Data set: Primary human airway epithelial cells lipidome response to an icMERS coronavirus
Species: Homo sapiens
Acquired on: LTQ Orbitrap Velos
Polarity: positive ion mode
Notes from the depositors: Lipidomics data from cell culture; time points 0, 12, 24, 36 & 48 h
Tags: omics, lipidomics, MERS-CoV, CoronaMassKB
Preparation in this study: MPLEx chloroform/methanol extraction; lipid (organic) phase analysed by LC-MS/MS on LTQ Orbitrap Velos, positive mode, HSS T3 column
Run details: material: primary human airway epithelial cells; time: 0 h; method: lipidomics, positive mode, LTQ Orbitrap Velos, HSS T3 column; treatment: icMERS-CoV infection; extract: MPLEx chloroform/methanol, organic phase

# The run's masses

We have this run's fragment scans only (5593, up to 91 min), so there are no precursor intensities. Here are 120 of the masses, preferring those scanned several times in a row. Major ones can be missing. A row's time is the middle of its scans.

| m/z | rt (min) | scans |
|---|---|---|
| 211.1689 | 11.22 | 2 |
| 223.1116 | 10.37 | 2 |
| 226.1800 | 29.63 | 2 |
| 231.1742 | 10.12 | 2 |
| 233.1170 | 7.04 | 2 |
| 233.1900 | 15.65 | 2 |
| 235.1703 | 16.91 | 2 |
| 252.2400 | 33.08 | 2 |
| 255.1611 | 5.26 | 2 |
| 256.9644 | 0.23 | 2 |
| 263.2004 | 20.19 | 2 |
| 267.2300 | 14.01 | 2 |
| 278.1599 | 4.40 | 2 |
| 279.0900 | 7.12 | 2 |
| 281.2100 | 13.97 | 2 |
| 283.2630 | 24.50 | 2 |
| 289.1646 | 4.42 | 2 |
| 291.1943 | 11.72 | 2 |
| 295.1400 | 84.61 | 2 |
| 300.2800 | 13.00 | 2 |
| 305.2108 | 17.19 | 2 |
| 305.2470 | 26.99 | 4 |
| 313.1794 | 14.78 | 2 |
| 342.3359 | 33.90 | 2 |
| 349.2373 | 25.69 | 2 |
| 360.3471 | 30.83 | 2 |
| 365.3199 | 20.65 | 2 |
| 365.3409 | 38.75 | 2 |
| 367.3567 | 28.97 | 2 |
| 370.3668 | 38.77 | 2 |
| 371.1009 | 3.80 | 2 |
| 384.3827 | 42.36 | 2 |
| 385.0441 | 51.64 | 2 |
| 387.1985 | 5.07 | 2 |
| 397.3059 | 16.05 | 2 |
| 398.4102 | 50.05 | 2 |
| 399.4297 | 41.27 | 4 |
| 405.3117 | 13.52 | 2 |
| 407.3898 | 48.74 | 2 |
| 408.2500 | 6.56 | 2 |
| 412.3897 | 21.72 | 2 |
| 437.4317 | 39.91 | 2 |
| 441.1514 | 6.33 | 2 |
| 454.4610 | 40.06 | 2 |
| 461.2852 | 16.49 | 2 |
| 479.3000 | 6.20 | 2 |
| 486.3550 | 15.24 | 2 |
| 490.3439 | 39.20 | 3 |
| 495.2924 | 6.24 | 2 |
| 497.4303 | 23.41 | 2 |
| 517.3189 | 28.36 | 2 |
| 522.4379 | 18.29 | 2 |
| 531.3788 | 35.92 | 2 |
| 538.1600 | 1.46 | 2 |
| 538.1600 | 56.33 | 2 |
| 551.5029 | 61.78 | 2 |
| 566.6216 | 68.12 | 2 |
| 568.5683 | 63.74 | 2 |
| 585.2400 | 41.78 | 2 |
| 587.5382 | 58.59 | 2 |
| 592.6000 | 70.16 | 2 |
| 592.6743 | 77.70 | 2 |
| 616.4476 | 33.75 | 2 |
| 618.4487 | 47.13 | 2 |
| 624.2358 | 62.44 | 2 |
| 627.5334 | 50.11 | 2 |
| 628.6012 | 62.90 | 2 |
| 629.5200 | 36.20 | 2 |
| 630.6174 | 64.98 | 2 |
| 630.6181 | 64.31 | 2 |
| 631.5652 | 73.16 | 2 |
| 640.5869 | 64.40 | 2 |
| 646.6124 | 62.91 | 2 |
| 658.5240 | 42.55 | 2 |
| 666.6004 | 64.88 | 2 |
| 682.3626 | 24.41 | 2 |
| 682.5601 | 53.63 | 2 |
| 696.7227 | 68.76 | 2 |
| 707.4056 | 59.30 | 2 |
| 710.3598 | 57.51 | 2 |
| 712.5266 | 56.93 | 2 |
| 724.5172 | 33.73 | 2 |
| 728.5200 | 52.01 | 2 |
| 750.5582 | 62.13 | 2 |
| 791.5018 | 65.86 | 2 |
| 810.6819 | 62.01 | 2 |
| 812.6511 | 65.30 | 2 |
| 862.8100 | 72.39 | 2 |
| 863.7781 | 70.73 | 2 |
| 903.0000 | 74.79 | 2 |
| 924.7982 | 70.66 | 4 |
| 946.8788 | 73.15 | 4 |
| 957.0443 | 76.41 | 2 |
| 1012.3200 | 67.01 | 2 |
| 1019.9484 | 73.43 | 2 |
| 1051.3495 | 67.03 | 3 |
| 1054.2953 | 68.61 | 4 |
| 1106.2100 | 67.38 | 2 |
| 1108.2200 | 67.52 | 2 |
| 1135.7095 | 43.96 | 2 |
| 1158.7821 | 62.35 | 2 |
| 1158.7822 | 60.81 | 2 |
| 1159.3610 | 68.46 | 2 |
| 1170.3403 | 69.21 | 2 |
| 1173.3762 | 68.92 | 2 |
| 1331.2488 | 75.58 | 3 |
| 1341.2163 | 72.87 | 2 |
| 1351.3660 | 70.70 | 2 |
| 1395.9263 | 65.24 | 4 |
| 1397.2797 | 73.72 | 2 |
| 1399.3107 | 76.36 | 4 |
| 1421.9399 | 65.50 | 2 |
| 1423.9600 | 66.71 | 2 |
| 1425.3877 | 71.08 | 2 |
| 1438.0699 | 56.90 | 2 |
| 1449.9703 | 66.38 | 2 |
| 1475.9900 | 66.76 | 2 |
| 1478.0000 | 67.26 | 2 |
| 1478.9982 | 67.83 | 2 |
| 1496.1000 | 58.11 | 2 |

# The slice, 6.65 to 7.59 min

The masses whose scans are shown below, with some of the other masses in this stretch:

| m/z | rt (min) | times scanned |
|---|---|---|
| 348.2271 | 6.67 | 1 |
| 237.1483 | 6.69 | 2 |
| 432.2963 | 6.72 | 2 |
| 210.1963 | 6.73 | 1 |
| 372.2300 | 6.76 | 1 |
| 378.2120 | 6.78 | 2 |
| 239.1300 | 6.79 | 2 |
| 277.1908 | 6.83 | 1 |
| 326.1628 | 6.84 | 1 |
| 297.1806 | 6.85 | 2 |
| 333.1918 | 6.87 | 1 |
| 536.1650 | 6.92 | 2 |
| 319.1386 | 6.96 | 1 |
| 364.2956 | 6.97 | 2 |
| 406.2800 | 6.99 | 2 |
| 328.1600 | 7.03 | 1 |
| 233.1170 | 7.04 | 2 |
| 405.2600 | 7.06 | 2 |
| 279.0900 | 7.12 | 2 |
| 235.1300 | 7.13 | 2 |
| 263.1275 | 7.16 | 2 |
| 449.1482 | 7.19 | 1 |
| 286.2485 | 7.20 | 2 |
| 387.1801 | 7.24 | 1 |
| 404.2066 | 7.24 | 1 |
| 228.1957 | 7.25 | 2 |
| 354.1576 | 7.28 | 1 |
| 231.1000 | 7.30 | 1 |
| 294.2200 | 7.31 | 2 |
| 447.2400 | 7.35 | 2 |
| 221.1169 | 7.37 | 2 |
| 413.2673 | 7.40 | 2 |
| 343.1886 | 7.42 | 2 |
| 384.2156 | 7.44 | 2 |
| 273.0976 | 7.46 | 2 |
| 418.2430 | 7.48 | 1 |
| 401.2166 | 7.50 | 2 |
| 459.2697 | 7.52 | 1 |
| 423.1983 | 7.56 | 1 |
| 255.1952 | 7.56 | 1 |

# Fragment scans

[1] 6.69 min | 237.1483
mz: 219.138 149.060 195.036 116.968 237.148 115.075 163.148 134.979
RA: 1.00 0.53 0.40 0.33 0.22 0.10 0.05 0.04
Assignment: Assigned product ions: 219.138 C14H19O2+, 149.060 C9H9O2+. Likely formula C14H20O3 ([M+H]+, ion C14H21O3+). Estimated probability 1.00. Class: Organooxygen compounds.

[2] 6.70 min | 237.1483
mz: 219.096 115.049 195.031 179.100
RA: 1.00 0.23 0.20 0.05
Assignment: Ion formula C14H21O3+; adduct and structure open. A better scan would help confirm this. Some main peaks are unassigned, so the spectrum may be mixed.

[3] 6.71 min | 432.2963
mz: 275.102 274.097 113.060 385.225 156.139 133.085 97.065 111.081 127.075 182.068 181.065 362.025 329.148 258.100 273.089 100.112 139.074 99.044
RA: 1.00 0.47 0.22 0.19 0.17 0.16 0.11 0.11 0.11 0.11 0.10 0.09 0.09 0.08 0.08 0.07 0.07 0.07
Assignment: Fragments with one fitting formula: 156.139 C9H18NO+, 127.075 C7H11O2+, 113.060 C6H9O2+, 111.081 C7H11O+, 97.065 C6H9O+. No confident formula. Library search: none.

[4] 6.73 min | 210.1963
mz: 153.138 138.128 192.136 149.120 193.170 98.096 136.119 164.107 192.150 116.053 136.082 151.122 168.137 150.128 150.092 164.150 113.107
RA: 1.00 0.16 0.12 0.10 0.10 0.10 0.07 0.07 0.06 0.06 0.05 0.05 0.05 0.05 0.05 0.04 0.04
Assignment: Likely formula C12H23N3 ([M+H]+, ion C12H24N3+). Estimated probability 0.82.

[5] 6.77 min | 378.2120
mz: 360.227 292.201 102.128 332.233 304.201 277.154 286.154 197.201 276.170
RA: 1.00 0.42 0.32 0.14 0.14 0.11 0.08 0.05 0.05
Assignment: Ion formula probably C17H32NO8+. The call may need more than this one scan. Some main peaks are unassigned, so the spectrum may be mixed.

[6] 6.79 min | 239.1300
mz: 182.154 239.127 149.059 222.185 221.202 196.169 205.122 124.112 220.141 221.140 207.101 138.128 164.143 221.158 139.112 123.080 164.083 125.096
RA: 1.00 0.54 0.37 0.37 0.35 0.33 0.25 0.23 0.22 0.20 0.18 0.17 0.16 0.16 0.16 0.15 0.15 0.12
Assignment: Fragments with one fitting formula: 164.143 C11H18N+, 138.128 C9H16N+, 124.112 C8H14N+. No confident formula. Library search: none.

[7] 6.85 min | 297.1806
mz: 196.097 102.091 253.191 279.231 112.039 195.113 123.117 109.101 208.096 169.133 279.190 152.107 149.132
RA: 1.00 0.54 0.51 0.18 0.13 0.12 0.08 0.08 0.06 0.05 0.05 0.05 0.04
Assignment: Fragments: 253.191 C14H25N2O2+, 196.097 C10H14NO3+, 102.091 C5H12NO+. Ion formula C15H25N2O4+; adduct and structure open. Estimated probability 0.98.

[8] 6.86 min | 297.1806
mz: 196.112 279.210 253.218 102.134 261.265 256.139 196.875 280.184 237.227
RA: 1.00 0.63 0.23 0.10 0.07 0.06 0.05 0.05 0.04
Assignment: Ion formula C15H25N2O4+; adduct and structure open. A better scan would help confirm this. Estimated probability 0.96.

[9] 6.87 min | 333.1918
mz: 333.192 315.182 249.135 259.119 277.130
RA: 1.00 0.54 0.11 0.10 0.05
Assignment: Likely formula C17H24N4O3 ([M+H]+, ion C17H25N4O3+). Estimated probability 0.99.
Candidates for C17H24N4O3 [M+H]+, with the chance of each:
CN(C)c1cc2c(cc1NC(=O)C(C)(C)C)n(C)c(=O)c(=O)n2C (0.13)
CC(C)c1cnc2c(c1NC(=O)C(C)(C)C)c(=O)n(C)c(=O)n2C (0.07)
CCCc1cnc2c(c1NC(=O)C(C)(C)C)c(=O)n(C)c(=O)n2C (0.05)
other (0.75)

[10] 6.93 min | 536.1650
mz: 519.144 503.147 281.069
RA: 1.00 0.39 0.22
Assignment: Reads as siloxane background ion. A better scan would help confirm this. Estimated probability 0.93.

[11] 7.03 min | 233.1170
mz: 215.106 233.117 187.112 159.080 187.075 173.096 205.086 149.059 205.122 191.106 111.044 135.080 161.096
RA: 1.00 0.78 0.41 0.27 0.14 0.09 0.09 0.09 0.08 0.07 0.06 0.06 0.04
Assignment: Likely formula C14H16O3 ([M+H]+, ion C14H17O3+). Estimated probability 0.84.

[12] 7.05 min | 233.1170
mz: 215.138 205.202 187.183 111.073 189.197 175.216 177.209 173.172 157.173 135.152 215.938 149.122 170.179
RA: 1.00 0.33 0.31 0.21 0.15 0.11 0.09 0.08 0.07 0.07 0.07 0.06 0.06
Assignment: Ion formula C14H17O3+; adduct and structure open. A better scan would help confirm this. Some main peaks are unassigned, so the spectrum may be mixed.

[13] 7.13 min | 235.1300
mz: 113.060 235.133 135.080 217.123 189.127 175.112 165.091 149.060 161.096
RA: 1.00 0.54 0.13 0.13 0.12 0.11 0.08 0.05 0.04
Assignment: Ion formula probably C14H19O3+. Estimated probability 0.84.

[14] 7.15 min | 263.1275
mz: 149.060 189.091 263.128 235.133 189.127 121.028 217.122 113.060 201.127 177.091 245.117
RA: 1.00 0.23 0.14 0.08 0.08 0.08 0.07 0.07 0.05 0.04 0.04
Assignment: Ion formula C15H19O4+; adduct and structure open. Estimated probability 1.00.

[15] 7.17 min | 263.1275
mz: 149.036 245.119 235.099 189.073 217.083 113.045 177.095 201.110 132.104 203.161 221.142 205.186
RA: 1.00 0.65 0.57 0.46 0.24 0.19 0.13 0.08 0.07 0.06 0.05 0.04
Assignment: Ion formula C15H19O4+; adduct and structure open. A better scan would help confirm this. Some main peaks are unassigned, so the spectrum may be mixed.

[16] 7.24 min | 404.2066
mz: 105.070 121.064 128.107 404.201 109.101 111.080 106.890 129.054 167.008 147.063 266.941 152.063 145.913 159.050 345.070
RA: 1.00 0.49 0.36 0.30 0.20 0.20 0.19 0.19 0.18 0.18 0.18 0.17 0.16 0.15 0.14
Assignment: Fragments with one fitting formula: 128.107 C7H14NO+, 109.101 C8H13+, 105.070 C8H9+. No confident formula. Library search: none.

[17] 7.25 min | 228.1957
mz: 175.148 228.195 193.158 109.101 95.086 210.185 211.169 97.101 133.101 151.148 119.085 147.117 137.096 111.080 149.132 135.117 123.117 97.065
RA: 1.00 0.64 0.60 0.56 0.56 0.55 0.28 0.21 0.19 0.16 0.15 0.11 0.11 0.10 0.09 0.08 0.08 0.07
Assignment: Ion formula C13H26NO2+; adduct and structure open. Estimated probability 1.00.

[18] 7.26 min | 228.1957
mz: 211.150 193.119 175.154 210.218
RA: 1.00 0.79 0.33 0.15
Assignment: Ion formula probably C13H26NO2+. A better scan would help confirm this. Some main peaks are unassigned, so the spectrum may be mixed.

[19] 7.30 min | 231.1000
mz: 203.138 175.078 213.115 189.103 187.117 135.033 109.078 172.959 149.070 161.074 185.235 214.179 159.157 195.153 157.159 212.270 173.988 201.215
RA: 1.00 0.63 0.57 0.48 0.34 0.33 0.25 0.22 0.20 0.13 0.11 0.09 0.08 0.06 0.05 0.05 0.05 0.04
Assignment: Ion formula probably C14H15O3+. A better scan would help confirm this. Some main peaks are unassigned, so the spectrum may be mixed.

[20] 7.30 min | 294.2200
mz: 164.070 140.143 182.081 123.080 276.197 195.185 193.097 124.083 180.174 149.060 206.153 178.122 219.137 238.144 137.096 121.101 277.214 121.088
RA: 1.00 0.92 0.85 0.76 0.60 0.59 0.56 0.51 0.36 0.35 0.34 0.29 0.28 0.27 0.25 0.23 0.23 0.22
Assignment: Fragments with one fitting formula: 140.143 C9H18N+, 121.101 C9H13+. No confident formula. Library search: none.

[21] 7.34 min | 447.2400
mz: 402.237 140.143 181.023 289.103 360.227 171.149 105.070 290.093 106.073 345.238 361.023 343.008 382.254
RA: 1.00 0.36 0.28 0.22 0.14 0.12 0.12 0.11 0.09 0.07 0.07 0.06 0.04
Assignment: Fragments with one fitting formula: 140.143 C9H18N+, 105.070 C8H9+. No confident formula. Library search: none.

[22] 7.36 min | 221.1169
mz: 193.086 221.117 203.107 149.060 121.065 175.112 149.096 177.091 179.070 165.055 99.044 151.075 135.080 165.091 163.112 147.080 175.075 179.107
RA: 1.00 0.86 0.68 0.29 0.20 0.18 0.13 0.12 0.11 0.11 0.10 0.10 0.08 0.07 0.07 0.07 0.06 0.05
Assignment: Ion formula C13H17O3+; adduct and structure open. Estimated probability 1.00.

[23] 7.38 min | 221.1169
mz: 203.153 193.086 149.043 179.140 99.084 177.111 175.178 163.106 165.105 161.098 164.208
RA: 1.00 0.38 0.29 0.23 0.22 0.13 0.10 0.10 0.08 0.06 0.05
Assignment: Losses from the precursor: C2H4 to 193.086. Ion formula C13H17O3+; adduct and structure open. A better scan would help confirm this. Some main peaks are unassigned, so the spectrum may be mixed.

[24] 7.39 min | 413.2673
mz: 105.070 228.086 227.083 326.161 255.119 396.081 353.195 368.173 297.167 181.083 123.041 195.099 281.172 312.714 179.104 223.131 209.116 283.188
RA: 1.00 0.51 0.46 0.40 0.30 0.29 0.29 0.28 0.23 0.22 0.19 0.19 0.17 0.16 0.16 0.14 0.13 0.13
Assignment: Fragments with one fitting formula: 105.070 C8H9+. No confident formula. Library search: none.

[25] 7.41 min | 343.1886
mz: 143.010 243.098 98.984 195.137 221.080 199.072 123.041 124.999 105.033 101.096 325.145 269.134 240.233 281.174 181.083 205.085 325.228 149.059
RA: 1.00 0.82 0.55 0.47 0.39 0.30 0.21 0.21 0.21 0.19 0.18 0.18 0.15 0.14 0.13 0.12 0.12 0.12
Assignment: Likely formula C14H31O7P ([M+H]+, ion C14H32O7P+). Estimated probability 0.71.
Candidates for C14H31O7P [M+H]+, with the chance of each:
bis(2-butoxyethyl) 2-hydroxyethyl phosphate, CCCCOCCOP(=O)(OCCO)OCCOCCCC (0.06)
1-butoxyethyl bis(1-ethoxyethyl) phosphate, CCCCOC(C)OP(=O)(OC(C)OCC)OC(C)OCC (0.04)
other (0.90)

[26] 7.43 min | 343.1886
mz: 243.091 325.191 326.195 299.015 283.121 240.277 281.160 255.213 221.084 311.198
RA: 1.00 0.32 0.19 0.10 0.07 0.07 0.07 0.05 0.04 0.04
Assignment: Ion formula probably C14H32O7P+. A better scan would help confirm this. Some main peaks are unassigned, so the spectrum may be mixed.

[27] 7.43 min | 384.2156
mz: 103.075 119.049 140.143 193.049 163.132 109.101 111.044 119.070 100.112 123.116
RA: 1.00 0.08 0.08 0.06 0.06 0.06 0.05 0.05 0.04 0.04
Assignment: Fragments with one fitting formula: 163.132 C8H19O3+, 140.143 C9H18N+, 109.101 C8H13+, 103.075 C5H11O2+. Formula candidates: C23H30NO4+ 0.79. Top candidate: [M+H]+ of C23H29NO4. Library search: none.

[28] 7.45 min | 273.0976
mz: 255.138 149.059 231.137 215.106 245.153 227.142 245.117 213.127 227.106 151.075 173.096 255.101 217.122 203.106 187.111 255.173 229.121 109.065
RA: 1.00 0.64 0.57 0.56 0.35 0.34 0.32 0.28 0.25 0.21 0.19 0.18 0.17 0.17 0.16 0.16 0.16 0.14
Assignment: Fragments with one fitting formula: 109.065 C7H9O+. No confident formula. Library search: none.

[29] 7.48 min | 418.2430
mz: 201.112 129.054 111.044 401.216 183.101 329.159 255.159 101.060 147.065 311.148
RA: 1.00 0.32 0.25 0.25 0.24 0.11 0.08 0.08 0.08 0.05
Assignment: Fragment formulas: 201.112 C10H17O4+, 129.054 C6H9O3+. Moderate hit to (AA-BD)2 cylic, O=C1CCCCC(=O)OCCCCOC(=O)CCCCC(=O)OCCCCO1; C20H32O8 as [M+NH4]+. The formula is firmer than the structure.

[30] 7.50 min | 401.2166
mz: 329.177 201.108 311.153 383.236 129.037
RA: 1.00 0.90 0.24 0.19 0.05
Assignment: Comes out with scan 29, and the two masses fit one molecule, C20H32O8, as [M+NH4]+ there and [M+H]+ here. The ion is then C20H33O8+.

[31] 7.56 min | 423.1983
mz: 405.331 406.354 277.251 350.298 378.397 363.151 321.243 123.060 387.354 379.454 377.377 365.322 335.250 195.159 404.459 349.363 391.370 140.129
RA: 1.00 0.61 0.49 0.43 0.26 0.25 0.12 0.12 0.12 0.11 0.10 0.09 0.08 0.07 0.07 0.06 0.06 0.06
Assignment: Comes out with scan 29, and the two masses fit one molecule, C20H32O8, as [M+NH4]+ there and [M+Na]+ here. The ion is then C20H32NaO8+.

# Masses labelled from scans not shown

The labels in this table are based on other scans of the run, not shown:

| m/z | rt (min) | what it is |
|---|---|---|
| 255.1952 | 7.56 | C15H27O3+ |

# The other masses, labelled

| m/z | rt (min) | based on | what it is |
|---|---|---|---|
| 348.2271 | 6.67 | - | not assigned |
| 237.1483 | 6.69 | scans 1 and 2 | probably C14H20O3 [M+H]+ |
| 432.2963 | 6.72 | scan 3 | not assigned |
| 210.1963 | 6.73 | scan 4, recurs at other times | probably C12H23N3 [M+H]+ (perhaps background, or a peak's tail) |
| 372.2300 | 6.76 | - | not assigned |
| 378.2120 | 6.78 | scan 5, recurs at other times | tentatively C17H32NO8+ (the spectrum may be mixed) (perhaps background, or a peak's tail) |
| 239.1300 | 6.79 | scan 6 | not assigned |
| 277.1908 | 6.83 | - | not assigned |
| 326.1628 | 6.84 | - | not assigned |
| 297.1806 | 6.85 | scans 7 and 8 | C15H25N2O4+ |
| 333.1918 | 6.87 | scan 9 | probably C17H24N4O3 [M+H]+ |
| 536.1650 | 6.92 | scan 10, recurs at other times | probably a siloxane background ion (perhaps background, or a peak's tail) |
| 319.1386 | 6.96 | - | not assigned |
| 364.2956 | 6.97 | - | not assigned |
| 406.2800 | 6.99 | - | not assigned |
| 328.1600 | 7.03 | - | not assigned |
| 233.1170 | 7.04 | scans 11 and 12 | probably C14H16O3 [M+H]+ |
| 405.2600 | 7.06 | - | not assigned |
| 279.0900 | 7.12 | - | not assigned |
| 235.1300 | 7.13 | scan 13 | tentatively C14H19O3+ |
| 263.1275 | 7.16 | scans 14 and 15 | C15H19O4+ |
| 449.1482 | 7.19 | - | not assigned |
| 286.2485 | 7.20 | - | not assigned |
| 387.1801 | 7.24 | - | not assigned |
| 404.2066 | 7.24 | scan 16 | not assigned |
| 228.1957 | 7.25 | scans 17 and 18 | C13H26NO2+ |
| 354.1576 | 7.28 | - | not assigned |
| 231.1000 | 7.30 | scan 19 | tentatively C14H15O3+ (the spectrum may be mixed) |
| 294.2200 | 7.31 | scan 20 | not assigned |
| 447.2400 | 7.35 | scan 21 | not assigned |
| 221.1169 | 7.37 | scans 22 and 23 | C13H17O3+ |
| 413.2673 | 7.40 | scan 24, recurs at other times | not assigned (perhaps background, or a peak's tail) |
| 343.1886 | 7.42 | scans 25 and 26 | probably C14H31O7P [M+H]+ |
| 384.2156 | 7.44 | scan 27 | not assigned |
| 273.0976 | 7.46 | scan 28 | not assigned |
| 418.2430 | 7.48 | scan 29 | tentatively (AA-BD)2 cylic or an isomer, C20H32O8 [M+NH4]+, usually a lab contaminant |
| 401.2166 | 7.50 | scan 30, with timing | probably [M+H]+ of the molecule that gives 418.2430 (tentatively (AA-BD)2 cylic or an isomer), usually a lab contaminant |
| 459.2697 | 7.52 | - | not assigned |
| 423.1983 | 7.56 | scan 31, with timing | probably [M+Na]+ of the molecule that gives 418.2430 (tentatively (AA-BD)2 cylic or an isomer), usually a lab contaminant |

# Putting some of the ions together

- At 7.48 min, 3 masses probably come from one molecule, tentatively (AA-BD)2 cylic or an isomer (C20H32O8), usually a lab contaminant: 418.2430 [M+NH4]+, 401.2166 [M+H]+ and 423.1983 [M+Na]+.